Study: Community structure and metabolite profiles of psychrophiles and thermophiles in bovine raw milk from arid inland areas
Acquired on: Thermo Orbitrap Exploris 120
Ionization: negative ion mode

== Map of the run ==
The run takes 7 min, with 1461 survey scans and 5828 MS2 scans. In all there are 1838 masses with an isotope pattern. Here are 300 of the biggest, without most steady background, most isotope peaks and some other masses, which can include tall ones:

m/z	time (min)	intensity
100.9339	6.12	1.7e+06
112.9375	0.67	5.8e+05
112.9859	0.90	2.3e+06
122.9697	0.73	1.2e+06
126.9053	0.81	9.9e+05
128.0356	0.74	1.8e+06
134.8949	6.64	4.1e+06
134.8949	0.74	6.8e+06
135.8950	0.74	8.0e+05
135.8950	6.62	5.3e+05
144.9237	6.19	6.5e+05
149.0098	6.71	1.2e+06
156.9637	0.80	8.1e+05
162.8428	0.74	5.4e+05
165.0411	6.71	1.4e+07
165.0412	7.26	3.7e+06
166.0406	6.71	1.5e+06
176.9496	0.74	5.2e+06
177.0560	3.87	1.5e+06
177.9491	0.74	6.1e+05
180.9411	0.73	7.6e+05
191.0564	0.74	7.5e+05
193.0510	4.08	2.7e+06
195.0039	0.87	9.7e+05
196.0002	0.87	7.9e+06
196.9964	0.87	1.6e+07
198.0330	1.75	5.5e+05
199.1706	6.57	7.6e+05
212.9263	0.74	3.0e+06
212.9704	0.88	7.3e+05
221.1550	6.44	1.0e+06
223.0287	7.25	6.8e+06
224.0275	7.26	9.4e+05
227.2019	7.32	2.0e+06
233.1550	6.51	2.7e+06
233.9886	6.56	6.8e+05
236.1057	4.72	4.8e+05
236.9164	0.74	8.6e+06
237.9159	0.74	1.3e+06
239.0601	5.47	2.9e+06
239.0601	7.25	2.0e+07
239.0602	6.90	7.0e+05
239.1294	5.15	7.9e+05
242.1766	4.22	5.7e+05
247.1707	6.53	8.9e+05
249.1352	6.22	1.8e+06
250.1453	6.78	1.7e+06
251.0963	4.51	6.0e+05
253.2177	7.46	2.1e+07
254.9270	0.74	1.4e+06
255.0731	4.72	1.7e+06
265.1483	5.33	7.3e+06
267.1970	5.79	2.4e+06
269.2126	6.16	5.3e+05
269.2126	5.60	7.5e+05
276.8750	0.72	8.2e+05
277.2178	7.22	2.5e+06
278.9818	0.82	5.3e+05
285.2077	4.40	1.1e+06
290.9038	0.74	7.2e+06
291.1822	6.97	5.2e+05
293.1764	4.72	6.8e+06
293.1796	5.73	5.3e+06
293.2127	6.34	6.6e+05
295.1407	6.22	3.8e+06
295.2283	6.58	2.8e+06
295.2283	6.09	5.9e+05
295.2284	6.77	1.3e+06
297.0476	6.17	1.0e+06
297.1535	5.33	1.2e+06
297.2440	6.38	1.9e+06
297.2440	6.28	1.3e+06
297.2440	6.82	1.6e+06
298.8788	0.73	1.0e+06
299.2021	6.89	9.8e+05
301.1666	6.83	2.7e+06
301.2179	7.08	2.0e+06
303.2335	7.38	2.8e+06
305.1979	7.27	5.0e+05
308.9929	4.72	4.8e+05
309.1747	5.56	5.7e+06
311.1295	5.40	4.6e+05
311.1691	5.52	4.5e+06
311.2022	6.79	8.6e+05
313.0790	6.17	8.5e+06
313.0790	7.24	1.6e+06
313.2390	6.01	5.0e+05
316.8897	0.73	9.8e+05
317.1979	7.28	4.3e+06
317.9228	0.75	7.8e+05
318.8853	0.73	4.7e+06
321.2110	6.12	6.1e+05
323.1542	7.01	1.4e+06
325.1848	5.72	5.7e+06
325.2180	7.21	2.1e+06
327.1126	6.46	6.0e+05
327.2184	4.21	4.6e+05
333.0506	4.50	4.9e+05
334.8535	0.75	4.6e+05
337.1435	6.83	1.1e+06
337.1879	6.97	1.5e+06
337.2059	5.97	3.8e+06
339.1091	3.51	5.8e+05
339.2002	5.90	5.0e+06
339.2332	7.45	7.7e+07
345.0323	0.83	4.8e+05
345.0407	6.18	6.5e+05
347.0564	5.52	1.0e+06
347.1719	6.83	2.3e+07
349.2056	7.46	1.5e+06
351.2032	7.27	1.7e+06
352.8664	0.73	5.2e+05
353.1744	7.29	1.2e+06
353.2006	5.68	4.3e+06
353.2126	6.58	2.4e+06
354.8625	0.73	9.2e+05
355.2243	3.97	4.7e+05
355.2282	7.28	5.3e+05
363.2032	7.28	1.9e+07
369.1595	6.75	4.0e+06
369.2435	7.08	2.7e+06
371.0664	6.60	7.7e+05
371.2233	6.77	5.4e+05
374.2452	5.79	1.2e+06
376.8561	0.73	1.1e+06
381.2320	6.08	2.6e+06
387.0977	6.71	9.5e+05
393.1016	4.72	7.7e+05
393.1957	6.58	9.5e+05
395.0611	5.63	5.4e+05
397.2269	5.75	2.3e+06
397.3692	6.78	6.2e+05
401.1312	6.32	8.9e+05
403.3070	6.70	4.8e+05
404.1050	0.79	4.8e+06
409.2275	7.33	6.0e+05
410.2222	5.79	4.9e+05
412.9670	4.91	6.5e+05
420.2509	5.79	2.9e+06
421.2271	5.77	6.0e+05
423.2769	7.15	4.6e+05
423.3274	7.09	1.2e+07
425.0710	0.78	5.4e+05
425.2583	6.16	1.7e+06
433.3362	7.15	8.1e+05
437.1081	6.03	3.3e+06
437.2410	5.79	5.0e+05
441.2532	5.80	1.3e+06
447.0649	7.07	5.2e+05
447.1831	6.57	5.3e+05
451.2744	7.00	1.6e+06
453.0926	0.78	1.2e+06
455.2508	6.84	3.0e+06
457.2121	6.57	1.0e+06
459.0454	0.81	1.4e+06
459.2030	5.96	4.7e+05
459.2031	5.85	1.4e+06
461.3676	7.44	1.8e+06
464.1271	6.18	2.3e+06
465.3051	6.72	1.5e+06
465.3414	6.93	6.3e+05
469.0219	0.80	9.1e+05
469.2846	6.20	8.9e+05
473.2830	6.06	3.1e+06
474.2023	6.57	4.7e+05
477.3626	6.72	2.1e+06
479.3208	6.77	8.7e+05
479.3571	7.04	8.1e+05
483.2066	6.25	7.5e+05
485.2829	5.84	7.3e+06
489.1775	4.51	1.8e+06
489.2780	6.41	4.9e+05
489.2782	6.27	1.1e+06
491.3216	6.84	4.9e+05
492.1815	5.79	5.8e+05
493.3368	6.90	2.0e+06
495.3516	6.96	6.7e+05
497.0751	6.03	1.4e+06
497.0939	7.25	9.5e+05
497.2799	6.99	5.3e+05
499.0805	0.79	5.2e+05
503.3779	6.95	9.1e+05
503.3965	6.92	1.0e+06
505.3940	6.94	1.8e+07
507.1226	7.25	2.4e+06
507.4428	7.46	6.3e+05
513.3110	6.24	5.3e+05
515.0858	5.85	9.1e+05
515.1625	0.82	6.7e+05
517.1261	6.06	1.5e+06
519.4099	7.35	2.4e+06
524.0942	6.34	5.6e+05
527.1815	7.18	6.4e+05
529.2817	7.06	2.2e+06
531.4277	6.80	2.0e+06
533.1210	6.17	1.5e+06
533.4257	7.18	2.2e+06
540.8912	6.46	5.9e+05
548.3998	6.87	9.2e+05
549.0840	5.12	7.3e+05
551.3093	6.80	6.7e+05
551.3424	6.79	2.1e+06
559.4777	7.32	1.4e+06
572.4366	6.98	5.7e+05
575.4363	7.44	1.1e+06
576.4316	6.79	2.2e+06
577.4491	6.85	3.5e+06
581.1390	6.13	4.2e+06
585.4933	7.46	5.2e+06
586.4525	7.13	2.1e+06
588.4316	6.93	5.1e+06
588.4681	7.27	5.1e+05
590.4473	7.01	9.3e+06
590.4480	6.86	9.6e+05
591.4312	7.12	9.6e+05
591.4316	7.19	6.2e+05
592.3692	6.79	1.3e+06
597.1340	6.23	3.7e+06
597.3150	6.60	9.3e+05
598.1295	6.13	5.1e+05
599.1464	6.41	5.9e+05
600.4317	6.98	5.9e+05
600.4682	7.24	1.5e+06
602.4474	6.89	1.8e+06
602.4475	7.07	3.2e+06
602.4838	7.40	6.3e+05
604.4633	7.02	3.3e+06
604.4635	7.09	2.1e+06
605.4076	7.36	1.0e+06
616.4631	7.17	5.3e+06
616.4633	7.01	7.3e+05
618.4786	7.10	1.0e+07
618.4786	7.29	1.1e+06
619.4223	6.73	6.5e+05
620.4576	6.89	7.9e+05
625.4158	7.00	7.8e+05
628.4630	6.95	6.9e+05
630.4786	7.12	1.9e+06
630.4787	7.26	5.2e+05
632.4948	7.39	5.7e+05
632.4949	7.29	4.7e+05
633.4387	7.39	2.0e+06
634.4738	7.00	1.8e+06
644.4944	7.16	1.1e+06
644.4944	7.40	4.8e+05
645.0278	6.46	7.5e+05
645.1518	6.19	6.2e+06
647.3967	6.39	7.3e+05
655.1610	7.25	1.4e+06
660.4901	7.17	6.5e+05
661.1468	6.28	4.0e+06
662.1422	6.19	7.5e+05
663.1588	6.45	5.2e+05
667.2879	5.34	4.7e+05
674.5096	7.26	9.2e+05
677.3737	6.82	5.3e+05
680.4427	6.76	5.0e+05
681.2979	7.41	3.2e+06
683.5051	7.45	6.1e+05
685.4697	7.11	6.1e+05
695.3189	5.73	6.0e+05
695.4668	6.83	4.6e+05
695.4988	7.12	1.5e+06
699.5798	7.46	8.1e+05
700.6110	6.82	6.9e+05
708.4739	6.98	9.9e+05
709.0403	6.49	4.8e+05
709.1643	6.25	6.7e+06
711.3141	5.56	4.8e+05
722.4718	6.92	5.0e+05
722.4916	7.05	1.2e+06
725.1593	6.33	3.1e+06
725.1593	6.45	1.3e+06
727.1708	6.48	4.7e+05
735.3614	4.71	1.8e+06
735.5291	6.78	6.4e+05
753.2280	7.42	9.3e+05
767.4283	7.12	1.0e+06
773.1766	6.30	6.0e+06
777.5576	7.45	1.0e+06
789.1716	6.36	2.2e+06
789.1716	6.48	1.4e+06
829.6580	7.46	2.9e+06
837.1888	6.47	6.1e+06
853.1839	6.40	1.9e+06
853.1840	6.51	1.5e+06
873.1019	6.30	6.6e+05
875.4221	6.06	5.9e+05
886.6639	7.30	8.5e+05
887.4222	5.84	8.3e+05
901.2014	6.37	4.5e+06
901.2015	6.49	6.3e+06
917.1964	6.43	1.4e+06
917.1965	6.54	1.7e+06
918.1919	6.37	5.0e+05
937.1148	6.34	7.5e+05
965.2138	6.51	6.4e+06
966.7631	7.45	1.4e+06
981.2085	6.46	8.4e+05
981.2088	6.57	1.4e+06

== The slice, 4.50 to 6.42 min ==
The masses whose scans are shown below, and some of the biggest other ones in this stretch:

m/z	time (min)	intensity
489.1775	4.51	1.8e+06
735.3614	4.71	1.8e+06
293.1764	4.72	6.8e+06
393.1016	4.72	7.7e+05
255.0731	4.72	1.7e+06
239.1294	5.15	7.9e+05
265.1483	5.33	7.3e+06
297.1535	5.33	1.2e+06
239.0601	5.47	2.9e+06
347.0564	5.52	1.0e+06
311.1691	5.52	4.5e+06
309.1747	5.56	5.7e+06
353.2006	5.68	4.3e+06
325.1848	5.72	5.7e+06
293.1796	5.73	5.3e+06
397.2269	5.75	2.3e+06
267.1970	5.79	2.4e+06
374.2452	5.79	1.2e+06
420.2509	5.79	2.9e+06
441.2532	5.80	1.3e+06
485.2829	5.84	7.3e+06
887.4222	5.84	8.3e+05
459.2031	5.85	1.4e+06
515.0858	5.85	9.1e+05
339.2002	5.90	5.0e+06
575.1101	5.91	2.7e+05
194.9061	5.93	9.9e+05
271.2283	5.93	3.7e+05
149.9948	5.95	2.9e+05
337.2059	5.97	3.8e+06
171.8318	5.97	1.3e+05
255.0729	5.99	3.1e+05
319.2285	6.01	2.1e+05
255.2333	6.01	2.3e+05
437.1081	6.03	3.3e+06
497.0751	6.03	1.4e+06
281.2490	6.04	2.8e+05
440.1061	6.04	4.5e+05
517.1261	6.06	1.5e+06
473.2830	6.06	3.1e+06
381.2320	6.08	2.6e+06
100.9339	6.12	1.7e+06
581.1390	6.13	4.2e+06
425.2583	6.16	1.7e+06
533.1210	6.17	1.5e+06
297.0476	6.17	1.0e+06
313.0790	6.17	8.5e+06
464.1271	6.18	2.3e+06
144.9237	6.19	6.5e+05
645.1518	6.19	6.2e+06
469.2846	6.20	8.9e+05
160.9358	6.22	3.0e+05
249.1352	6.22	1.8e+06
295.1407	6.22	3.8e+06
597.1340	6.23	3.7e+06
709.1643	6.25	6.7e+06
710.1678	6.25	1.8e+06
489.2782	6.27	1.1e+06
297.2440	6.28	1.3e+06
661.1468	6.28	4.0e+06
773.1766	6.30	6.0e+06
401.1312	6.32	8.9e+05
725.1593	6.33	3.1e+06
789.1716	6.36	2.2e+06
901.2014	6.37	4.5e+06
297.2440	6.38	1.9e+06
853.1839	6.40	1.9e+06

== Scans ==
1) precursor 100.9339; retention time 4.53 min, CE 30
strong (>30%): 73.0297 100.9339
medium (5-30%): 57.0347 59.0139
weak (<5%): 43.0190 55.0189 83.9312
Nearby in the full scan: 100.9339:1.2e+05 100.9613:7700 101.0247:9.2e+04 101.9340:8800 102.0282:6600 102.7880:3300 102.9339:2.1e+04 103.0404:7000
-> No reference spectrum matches. No formula scored well.

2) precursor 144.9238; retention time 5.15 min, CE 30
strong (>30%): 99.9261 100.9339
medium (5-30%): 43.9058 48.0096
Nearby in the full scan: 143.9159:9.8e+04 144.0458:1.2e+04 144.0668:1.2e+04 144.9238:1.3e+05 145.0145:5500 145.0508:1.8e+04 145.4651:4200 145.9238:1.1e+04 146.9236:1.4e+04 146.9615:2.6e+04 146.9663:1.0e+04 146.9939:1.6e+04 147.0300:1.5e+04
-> Reads as inorganic or metal-containing ion. Estimated probability 0.65.

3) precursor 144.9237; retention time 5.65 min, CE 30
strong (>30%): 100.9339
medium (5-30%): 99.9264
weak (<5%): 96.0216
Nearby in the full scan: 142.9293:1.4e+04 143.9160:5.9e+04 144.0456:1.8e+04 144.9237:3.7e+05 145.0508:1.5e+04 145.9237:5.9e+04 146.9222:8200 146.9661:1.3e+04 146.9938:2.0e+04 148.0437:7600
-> Reads as inorganic or metal-containing ion. This scan alone may not settle the call. Estimated probability 0.78.

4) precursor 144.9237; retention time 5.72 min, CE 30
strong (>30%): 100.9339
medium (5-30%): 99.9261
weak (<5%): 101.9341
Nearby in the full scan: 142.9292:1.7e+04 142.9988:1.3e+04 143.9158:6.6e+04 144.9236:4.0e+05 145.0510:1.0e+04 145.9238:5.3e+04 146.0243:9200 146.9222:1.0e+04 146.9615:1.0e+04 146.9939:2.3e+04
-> Reads as inorganic or metal-containing ion. This scan alone may not settle the call. Estimated probability 0.78.

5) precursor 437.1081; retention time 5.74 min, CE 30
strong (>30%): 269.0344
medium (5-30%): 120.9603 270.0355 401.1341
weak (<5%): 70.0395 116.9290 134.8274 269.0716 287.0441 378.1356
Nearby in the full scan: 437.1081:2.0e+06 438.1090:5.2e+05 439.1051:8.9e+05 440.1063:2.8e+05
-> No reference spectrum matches. No formula scored well.

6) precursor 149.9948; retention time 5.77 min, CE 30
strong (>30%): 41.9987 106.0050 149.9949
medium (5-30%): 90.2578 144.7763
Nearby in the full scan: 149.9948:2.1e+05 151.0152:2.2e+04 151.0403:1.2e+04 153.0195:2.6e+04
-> Likely formula C5HN3O3 ([M-H]-, ion C5N3O3-).

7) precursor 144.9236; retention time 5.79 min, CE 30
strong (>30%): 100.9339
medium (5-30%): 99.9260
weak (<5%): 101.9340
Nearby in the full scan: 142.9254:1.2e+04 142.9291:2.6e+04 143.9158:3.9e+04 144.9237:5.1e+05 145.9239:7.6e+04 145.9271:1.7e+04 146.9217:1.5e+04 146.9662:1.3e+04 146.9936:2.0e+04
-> Reads as inorganic or metal-containing ion. This scan alone may not settle the call. Estimated probability 0.78.

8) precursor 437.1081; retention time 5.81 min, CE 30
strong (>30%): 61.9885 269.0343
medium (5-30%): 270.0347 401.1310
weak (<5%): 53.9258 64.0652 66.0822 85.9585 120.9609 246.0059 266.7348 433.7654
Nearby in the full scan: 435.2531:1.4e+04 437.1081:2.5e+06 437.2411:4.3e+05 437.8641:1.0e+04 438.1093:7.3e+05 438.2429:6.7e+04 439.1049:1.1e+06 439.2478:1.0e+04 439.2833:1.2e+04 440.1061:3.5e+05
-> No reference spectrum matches. No formula scored well.

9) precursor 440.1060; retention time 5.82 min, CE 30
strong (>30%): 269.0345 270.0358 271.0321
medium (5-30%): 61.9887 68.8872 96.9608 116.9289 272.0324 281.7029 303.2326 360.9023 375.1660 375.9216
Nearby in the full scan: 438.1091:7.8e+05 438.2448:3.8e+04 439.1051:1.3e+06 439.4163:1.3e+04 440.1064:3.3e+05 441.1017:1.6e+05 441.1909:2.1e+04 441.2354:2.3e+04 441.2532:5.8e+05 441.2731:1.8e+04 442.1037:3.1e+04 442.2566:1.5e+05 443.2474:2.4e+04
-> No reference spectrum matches. Candidate ion formulas, none certain: C19H23ClN3O5S- 0.52. If right, neutral C19H24ClN3O5S, [M-H]-.

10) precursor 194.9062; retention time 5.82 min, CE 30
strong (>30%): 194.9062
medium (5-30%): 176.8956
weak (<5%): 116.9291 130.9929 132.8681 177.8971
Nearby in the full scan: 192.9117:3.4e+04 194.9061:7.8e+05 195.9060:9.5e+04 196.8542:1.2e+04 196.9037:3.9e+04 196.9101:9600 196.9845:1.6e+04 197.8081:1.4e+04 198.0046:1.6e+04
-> Reads as inorganic or metal-containing ion. Estimated probability 0.80.

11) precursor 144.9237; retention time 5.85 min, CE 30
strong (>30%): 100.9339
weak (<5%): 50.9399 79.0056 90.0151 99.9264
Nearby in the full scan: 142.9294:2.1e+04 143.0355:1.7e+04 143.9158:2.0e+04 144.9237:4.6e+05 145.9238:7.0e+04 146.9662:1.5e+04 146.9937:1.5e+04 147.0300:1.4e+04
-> Reads as inorganic or metal-containing ion. Estimated probability 0.65.

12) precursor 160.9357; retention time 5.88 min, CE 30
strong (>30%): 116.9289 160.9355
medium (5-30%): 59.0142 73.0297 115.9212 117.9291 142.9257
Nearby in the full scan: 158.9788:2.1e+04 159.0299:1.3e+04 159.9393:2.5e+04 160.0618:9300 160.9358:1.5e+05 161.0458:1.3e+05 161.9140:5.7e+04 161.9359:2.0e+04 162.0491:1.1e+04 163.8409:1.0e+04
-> Reads as inorganic or metal-containing ion. Estimated probability 0.80.

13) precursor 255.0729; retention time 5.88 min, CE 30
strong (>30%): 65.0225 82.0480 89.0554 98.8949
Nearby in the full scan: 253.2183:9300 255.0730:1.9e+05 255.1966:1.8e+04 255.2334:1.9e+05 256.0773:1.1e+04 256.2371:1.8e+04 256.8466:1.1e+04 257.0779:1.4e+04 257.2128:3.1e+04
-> Best ion formula, uncertain: C8H15O9-. The spectrum may be mixed.

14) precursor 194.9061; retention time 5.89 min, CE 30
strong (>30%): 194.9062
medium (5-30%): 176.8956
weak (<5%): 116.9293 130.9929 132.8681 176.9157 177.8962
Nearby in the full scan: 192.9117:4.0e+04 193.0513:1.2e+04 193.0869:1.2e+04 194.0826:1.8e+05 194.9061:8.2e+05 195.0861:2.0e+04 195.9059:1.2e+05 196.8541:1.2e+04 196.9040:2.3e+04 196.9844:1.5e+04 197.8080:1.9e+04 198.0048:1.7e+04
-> Reads as inorganic or metal-containing ion. Estimated probability 0.80.

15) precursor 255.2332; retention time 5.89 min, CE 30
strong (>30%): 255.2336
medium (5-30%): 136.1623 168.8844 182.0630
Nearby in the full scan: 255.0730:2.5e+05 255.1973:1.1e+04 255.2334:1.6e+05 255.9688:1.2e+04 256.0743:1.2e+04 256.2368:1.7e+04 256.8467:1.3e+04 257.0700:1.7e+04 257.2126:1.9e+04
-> Best ion formula, uncertain: C16H31O2-. The spectrum may be mixed.

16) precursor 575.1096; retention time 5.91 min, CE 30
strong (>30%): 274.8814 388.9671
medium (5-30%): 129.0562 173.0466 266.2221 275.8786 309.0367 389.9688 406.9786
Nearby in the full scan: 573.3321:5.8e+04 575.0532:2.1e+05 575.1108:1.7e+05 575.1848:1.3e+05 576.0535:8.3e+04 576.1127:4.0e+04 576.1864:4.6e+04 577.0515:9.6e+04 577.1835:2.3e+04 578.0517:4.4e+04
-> Reads as inorganic or metal-containing ion. Estimated probability 0.80. The spectrum may be mixed.

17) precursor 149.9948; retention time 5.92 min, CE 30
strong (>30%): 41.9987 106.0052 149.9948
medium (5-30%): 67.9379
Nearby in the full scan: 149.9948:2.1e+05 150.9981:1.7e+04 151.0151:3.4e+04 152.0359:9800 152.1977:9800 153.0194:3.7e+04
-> Best ion formula, uncertain: C5N3O3-.

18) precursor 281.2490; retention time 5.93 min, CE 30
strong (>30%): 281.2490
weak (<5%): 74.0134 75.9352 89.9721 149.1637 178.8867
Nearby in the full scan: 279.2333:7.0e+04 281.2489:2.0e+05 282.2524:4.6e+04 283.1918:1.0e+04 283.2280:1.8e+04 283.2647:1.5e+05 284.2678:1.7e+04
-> Best ion formula, uncertain: C18H33O2-. Possibly formed in the source.

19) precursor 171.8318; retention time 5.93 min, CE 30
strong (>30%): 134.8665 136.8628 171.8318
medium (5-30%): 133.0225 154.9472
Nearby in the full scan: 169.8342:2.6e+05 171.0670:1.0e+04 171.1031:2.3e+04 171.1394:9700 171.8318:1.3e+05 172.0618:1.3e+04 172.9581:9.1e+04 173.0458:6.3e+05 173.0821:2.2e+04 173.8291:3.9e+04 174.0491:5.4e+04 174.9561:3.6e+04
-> Reads as inorganic or metal-containing ion. This scan alone may not settle the call. Estimated probability 0.78.

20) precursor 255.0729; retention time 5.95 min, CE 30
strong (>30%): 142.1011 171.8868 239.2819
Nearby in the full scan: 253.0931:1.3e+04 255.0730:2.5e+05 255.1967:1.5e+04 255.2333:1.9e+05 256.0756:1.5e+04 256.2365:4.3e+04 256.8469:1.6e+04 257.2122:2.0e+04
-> Best ion formula, uncertain: C8H15O9-.

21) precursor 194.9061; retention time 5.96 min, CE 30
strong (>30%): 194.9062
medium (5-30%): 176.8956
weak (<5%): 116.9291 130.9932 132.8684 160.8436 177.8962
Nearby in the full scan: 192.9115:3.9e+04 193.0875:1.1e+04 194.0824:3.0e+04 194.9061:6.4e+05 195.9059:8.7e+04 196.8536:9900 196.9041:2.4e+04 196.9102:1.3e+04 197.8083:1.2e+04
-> Reads as inorganic or metal-containing ion. Estimated probability 0.80.

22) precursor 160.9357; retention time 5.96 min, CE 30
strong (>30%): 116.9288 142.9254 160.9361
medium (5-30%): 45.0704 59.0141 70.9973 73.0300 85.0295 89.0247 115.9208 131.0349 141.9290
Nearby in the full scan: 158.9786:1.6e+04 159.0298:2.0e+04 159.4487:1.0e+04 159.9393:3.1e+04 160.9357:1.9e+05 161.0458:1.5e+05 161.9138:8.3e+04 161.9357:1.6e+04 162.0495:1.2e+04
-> Reads as inorganic or metal-containing ion. Estimated probability 0.80.

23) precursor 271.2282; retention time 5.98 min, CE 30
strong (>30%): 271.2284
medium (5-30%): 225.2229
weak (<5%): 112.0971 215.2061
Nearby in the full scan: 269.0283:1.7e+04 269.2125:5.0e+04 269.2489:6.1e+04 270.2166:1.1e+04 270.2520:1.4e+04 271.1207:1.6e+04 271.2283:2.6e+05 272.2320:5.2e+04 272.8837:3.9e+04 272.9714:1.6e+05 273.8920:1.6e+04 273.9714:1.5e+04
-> The ion is C16H31O3-. Estimated probability 1.00.

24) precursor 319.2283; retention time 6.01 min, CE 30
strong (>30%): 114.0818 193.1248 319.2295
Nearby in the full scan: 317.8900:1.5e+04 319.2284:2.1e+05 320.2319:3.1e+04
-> Likely formula C20H32O3 ([M-H]-, ion C20H31O3-). Estimated probability 0.92. Class: Fatty Acyls. This scan alone may not settle the call.

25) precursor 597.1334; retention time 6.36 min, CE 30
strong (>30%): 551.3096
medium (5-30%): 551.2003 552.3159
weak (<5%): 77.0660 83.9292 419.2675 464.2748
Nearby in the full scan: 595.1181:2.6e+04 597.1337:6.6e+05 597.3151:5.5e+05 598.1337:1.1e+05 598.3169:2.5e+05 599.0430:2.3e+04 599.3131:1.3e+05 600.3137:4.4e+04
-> Best ion formula, uncertain: C34H26ClO8-. This ion alone may not settle the call. Some main peaks are unassigned, so the spectrum may be mixed.

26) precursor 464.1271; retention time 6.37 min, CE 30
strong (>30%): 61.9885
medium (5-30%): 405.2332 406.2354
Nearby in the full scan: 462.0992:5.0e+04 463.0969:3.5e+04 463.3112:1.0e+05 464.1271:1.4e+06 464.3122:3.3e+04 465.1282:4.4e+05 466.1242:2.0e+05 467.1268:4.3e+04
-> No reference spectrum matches. Candidate ion formulas, none certain: C14H26NO16- 0.23; C25H23NO6P- 0.12.

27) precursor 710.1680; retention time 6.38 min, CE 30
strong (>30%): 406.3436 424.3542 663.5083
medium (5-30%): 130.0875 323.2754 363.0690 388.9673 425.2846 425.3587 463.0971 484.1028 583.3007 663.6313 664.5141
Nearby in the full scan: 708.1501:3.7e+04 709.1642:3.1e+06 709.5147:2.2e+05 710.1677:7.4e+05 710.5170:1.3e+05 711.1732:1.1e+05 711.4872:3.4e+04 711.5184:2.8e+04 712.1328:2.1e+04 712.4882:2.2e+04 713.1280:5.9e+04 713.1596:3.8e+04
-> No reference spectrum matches. No formula scored well.

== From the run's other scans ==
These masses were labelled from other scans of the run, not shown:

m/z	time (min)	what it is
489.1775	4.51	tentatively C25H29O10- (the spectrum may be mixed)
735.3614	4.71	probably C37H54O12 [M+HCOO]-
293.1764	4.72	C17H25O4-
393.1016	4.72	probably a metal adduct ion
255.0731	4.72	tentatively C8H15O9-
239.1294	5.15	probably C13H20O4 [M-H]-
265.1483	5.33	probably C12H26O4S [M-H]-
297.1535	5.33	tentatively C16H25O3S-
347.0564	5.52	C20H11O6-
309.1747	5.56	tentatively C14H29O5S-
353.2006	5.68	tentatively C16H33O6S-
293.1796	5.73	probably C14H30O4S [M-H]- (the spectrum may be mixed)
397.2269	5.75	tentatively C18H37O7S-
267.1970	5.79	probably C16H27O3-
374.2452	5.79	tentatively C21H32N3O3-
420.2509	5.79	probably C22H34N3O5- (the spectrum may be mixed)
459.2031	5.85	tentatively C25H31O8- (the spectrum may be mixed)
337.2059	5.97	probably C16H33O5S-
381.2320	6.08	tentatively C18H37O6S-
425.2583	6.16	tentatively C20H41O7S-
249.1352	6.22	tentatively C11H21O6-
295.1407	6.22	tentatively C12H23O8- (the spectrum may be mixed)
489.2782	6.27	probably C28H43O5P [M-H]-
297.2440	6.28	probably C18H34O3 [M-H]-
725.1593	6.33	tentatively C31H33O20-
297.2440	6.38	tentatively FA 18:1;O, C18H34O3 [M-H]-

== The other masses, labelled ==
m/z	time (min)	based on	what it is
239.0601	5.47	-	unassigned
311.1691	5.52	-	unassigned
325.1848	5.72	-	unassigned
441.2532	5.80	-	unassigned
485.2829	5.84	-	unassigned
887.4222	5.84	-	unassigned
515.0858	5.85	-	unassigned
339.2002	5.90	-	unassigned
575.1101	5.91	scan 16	probably an inorganic or metal-containing ion
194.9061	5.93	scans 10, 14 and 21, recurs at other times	probably an inorganic or metal-containing ion (perhaps background, or a peak's tail)
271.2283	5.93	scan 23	C16H31O3-
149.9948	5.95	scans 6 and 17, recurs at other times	probably C5HN3O3 [M-H]- (perhaps background, or a peak's tail)
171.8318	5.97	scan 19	probably an inorganic or metal-containing ion
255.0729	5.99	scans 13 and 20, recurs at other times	tentatively C8H15O9- (the spectrum may be mixed) (perhaps background, or a peak's tail)
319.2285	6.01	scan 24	probably C20H32O3 [M-H]-
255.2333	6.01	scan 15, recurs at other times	tentatively C16H31O2- (the spectrum may be mixed) (perhaps background, or a peak's tail)
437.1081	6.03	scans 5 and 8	unassigned
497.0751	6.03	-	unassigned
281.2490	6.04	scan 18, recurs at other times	tentatively C18H33O2- (perhaps background, or a peak's tail)
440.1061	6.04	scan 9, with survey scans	probably an isotope peak of 437.1081
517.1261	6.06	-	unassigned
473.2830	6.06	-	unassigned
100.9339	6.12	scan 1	unassigned
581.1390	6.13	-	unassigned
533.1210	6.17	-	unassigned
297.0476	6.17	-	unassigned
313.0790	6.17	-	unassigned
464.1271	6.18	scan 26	unassigned
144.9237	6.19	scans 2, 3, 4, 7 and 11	probably an inorganic or metal-containing ion
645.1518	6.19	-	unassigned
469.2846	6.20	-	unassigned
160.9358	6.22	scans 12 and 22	probably an inorganic or metal-containing ion
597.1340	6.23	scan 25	tentatively C34H26ClO8- (the spectrum may be mixed)
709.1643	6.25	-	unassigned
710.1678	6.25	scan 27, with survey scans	probably an isotope peak of 709.1643
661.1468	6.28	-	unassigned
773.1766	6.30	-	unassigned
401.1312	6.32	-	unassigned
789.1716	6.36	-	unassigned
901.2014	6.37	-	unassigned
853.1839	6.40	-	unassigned